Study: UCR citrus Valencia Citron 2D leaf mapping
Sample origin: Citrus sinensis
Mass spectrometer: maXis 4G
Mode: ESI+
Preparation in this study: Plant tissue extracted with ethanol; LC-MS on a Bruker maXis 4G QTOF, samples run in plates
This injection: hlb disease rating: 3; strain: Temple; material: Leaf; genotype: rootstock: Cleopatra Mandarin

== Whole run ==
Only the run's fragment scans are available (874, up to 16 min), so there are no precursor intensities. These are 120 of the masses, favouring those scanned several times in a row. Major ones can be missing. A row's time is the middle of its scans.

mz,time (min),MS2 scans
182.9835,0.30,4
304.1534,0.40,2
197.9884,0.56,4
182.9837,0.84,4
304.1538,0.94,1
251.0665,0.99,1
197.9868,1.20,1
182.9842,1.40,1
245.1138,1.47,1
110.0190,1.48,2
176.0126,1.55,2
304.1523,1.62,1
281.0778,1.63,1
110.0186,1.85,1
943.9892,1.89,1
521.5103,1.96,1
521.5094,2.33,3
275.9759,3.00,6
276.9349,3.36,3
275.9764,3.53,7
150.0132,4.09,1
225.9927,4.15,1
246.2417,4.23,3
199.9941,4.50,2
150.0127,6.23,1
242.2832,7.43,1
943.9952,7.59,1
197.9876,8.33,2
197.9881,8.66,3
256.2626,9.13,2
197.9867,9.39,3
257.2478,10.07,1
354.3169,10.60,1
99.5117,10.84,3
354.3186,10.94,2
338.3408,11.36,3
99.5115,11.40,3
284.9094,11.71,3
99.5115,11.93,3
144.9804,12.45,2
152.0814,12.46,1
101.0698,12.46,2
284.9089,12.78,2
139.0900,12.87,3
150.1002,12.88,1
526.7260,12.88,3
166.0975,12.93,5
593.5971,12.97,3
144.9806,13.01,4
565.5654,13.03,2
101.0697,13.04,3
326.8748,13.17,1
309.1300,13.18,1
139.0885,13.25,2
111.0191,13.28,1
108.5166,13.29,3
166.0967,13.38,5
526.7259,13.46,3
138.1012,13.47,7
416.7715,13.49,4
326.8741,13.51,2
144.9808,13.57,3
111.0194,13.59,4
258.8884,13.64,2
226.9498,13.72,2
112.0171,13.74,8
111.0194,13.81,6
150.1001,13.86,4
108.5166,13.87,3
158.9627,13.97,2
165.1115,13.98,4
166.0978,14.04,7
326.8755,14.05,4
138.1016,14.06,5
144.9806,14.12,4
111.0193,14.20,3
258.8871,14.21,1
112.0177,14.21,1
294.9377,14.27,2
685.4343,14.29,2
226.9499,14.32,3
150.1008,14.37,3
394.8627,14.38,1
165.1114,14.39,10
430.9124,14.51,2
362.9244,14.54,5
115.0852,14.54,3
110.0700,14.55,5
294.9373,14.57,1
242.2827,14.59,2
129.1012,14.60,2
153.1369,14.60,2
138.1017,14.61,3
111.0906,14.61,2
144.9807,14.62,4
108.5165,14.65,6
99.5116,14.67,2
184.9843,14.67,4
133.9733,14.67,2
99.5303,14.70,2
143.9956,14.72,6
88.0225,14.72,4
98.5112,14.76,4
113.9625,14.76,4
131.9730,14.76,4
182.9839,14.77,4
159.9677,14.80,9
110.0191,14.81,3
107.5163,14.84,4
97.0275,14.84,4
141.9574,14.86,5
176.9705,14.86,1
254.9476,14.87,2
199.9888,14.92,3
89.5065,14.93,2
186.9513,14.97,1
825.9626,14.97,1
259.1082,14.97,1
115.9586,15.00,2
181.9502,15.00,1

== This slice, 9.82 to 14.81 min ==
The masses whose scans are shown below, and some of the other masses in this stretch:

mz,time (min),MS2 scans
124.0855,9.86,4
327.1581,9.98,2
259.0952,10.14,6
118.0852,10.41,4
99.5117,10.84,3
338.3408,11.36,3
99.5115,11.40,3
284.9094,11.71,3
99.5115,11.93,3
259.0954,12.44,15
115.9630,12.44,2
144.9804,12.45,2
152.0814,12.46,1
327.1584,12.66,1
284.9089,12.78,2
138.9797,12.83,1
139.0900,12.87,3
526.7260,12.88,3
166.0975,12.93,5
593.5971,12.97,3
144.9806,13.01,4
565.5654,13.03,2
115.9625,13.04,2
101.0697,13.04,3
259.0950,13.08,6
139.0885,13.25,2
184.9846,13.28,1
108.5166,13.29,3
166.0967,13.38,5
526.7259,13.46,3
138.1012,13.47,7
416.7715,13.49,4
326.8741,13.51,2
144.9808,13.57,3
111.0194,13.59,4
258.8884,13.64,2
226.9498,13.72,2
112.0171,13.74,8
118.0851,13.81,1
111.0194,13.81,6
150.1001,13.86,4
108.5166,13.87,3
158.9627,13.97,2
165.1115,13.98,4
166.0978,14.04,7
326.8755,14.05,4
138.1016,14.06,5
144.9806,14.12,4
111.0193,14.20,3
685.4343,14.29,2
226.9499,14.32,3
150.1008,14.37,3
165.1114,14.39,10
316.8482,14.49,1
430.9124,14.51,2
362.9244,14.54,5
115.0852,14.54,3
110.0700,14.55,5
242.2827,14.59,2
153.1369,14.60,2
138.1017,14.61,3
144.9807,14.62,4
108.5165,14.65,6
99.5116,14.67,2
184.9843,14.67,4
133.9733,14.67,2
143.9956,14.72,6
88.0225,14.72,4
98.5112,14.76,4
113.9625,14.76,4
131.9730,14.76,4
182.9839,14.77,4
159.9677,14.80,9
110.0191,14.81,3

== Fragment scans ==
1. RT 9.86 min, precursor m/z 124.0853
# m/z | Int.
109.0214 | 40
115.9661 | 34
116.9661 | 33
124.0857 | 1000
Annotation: Reads as inorganic or metal-containing ion. This scan alone may not settle the call.

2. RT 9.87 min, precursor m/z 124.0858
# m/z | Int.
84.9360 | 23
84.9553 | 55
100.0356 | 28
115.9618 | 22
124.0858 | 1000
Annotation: Ion formula probably C6H10N3+. This scan alone may not settle the call.

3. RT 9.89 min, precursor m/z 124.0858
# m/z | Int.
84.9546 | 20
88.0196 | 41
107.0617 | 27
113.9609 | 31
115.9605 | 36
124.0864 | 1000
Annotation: Ion formula probably C6H10N3+. This scan alone may not settle the call.

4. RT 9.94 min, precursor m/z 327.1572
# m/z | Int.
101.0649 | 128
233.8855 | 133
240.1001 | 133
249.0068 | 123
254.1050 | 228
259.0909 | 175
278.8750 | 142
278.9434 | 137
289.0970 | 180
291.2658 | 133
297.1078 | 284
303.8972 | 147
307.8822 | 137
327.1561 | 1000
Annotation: Ion formula probably C20H23O4+. This scan alone may not settle the call. Some main peaks are unassigned, so the spectrum may be mixed.

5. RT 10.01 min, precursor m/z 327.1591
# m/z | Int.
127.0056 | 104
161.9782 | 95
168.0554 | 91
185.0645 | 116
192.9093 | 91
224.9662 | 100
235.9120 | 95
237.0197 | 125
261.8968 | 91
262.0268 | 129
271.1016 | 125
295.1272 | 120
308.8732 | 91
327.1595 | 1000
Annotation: Ion formula probably C20H23O4+. This scan alone may not settle the call.

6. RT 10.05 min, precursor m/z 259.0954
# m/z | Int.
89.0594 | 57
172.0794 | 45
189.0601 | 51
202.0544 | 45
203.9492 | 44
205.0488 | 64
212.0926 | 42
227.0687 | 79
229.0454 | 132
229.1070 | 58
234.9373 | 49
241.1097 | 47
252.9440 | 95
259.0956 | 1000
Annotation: Losses from the precursor: CH4O to 227.0687. The ion is C15H15O4+. This scan alone may not settle the call.

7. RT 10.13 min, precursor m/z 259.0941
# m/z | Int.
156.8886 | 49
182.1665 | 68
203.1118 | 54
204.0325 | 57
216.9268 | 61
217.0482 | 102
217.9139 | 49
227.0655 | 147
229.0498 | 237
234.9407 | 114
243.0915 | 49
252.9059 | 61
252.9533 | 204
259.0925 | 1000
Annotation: Losses from the precursor: C3H6 to 217.0482.

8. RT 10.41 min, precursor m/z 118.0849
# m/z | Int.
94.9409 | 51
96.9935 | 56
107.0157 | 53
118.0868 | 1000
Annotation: Reads as inorganic or metal-containing ion. This scan alone may not settle the call.

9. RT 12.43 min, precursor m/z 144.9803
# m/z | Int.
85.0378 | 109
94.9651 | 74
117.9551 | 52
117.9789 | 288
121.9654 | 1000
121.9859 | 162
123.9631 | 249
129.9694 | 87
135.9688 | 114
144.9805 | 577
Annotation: Ion formula probably C2H7ClO3P+. This scan alone may not settle the call. Some main peaks are unassigned, so the spectrum may be mixed.

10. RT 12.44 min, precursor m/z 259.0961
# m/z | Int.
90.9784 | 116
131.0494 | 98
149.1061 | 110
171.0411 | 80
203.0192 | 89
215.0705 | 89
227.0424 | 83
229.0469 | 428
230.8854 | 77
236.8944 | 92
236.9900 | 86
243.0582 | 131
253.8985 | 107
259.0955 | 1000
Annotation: Peaks explained: 215.0705 C13H11O3+, 131.0494 C9H7O+. Ion formula probably C15H15O4+.

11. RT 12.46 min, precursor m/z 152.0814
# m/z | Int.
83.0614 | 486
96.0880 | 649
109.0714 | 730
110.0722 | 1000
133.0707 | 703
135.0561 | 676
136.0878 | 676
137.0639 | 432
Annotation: Assigned ions: 135.0561 C7H7N2O+, 110.0722 C5H8N3+, 83.0614 C4H7N2+. Ion C7H10N3O+, likely [M+H]+ of C7H9N3O; structure open.

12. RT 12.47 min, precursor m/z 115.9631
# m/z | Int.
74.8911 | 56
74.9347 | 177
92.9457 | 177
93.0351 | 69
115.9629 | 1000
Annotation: Reads as inorganic or metal-containing ion. This scan alone may not settle the call.

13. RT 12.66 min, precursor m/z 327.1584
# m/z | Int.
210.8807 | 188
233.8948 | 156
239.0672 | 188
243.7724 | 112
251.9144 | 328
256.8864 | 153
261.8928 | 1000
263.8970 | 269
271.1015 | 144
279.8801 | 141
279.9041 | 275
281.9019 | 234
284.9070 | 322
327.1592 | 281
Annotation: Ion formula probably C20H23O4+. This scan alone may not settle the call. Some main peaks are unassigned, so the spectrum may be mixed.

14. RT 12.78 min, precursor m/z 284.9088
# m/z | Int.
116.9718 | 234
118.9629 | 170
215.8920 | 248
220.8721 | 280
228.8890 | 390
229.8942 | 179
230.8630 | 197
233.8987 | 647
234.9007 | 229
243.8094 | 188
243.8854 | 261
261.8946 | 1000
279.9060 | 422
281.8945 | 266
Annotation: Reads as inorganic or metal-containing ion. This scan alone may not settle the call.

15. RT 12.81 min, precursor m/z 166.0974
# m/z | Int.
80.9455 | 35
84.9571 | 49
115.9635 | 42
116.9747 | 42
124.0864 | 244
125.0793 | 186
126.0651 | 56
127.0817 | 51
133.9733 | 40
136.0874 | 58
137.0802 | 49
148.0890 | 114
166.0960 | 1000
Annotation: Losses from the precursor: CH2O to 136.0874, C2H2O to 124.0864. Ion formula probably C8H12N3O+. This scan alone may not settle the call.

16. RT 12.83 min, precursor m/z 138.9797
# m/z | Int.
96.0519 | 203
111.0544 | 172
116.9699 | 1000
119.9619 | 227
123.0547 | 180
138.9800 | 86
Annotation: Reads as inorganic or metal-containing ion. This scan alone may not settle the call.

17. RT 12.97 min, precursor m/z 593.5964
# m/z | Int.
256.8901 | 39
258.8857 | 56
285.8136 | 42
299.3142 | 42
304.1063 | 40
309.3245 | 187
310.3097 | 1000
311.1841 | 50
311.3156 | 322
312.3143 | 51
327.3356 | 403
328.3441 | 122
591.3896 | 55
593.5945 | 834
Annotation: Assigned product ions: 327.3356 C20H43N2O+, 310.3097 C20H40NO+, 309.3245 C20H41N2+. [M+H]+ of C38H76N2O2; probably CCCCCCCCCCCCCCCCCC(=O)NCCNC(=O)CCCCCCCCCCCCCCCCC or a near isomer. Class: Fatty Acyls.

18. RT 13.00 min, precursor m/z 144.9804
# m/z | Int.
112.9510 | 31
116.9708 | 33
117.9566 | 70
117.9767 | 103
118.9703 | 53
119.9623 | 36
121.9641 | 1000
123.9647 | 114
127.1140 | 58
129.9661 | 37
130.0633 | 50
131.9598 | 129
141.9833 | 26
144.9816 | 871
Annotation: Reads as inorganic or metal-containing ion.

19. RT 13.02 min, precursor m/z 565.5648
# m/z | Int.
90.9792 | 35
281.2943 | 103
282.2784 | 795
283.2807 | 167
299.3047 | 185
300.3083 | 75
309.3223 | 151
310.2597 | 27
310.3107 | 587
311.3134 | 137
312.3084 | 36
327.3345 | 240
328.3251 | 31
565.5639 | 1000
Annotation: Fragment formulas: 310.3107 C20H40NO+, 282.2784 C18H36NO+. [M+H]+ of C36H72N2O2; probably N-[2-(hexadecanoylamino)ethyl]octadecanamide, CCCCCCCCCCCCCCCCCC(=O)NCCNC(=O)CCCCCCCCCCCCCCC or a near isomer.

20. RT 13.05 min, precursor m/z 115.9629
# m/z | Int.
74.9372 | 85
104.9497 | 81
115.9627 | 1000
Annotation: Reads as inorganic or metal-containing ion. This scan alone may not settle the call.

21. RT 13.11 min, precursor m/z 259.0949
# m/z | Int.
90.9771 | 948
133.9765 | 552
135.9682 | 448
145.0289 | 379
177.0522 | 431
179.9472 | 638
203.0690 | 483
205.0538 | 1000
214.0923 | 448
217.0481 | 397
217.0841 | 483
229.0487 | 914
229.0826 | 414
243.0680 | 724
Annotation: Losses from the precursor: CH2O to 229.0826, C2H2O to 217.0841, C3H6 to 217.0481.

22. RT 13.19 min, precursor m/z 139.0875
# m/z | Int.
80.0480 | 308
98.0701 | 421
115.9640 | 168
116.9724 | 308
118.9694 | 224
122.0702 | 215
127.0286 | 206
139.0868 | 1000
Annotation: Ion formula probably C7H11N2O+. This scan alone may not settle the call.

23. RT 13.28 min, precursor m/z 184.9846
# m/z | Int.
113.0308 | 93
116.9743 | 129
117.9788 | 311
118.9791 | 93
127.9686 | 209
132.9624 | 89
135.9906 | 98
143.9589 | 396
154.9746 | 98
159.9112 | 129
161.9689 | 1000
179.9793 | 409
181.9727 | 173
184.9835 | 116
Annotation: Reads as inorganic or metal-containing ion.

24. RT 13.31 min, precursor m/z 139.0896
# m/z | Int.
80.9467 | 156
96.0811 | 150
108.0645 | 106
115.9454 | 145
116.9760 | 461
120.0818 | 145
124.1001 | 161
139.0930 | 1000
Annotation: Not annotated.

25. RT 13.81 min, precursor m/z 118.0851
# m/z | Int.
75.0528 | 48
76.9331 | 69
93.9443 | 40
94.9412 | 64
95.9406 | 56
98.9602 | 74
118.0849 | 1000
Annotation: Ion formula probably C5H12NO2+. This scan alone may not settle the call.

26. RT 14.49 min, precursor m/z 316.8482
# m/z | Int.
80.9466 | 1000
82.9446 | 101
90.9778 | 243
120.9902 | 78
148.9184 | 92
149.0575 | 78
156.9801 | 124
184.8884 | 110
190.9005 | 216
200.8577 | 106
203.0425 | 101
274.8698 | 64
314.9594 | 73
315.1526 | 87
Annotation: Reads as inorganic or metal-containing ion.

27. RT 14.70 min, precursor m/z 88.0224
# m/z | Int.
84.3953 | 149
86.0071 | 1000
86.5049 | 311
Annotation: The ion is C3H6NS+. This scan alone may not settle the call.

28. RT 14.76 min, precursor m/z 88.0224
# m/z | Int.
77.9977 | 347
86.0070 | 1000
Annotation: The ion is C3H6NS+. This scan alone may not settle the call.

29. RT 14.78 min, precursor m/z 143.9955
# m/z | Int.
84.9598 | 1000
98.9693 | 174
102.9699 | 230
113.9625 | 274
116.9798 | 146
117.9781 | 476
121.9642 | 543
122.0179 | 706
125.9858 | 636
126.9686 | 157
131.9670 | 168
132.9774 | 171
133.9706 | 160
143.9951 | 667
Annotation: Reads as inorganic or metal-containing ion.

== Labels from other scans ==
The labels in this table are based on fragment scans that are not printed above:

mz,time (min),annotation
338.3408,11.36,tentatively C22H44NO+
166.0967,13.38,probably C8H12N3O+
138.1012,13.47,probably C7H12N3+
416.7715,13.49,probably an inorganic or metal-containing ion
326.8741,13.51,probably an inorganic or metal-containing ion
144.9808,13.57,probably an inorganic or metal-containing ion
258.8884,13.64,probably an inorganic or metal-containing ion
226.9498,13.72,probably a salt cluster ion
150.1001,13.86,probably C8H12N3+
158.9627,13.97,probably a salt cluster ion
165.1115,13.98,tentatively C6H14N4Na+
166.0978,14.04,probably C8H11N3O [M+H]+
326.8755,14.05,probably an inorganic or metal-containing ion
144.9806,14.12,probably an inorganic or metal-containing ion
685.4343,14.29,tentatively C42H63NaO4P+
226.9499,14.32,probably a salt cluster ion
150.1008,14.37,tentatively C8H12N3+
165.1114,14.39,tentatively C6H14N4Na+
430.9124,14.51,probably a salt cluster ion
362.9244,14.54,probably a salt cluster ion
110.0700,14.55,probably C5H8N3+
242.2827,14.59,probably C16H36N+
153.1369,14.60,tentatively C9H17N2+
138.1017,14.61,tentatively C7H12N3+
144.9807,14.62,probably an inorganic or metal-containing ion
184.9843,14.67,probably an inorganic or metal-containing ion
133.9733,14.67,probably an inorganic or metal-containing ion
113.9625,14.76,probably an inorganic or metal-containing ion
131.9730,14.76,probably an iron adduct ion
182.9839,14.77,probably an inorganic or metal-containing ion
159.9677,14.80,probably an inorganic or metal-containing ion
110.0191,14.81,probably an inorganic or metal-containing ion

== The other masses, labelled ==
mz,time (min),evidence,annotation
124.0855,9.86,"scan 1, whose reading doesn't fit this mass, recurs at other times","no label (perhaps background, or a peak's tail)"
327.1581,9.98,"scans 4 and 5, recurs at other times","tentatively C20H23O4+ (the spectrum may be mixed) (perhaps background, or a peak's tail)"
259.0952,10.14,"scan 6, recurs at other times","probably C15H15O4+ (perhaps background, or a peak's tail)"
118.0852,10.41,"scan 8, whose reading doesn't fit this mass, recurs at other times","no label (perhaps background, or a peak's tail)"
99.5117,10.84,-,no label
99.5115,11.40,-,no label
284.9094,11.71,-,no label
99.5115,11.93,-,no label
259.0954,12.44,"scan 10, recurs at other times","tentatively C15H15O4+ (perhaps background, or a peak's tail)"
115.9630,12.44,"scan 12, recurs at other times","probably an inorganic or metal-containing ion (perhaps background, or a peak's tail)"
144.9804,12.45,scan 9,tentatively C2H7ClO3P+ (the spectrum may be mixed)
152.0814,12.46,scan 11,probably C7H9N3O [M+H]+
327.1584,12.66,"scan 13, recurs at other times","tentatively C20H23O4+ (the spectrum may be mixed) (perhaps background, or a peak's tail)"
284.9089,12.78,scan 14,probably an inorganic or metal-containing ion
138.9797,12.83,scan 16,probably an inorganic or metal-containing ion
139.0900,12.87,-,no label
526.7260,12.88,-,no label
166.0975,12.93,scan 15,tentatively C8H12N3O+
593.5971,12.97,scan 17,"likely CCCCCCCCCCCCCCCCCC(=O)NCCNC(=O)CCCCCCCCCCCCCCCCC or an isomer, C38H76N2O2 [M+H]+, usually a lab contaminant"
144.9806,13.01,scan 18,probably an inorganic or metal-containing ion
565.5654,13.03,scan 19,"likely N-[2-(hexadecanoylamino)ethyl]octadecanamide or an isomer, C36H72N2O2 [M+H]+, usually a lab contaminant"
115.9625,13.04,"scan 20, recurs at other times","probably an inorganic or metal-containing ion (perhaps background, or a peak's tail)"
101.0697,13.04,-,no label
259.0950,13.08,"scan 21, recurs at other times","no label (perhaps background, or a peak's tail)"
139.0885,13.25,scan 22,tentatively C7H11N2O+
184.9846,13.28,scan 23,probably an inorganic or metal-containing ion
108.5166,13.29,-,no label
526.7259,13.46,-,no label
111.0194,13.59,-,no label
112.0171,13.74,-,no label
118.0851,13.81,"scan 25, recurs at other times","tentatively C5H12NO2+ (perhaps background, or a peak's tail)"
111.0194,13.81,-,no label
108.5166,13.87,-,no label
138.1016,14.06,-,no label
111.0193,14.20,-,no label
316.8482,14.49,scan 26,probably an inorganic or metal-containing ion
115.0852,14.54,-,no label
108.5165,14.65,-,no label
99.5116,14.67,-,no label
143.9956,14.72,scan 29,probably an inorganic or metal-containing ion
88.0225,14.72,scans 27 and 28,probably C3H6NS+
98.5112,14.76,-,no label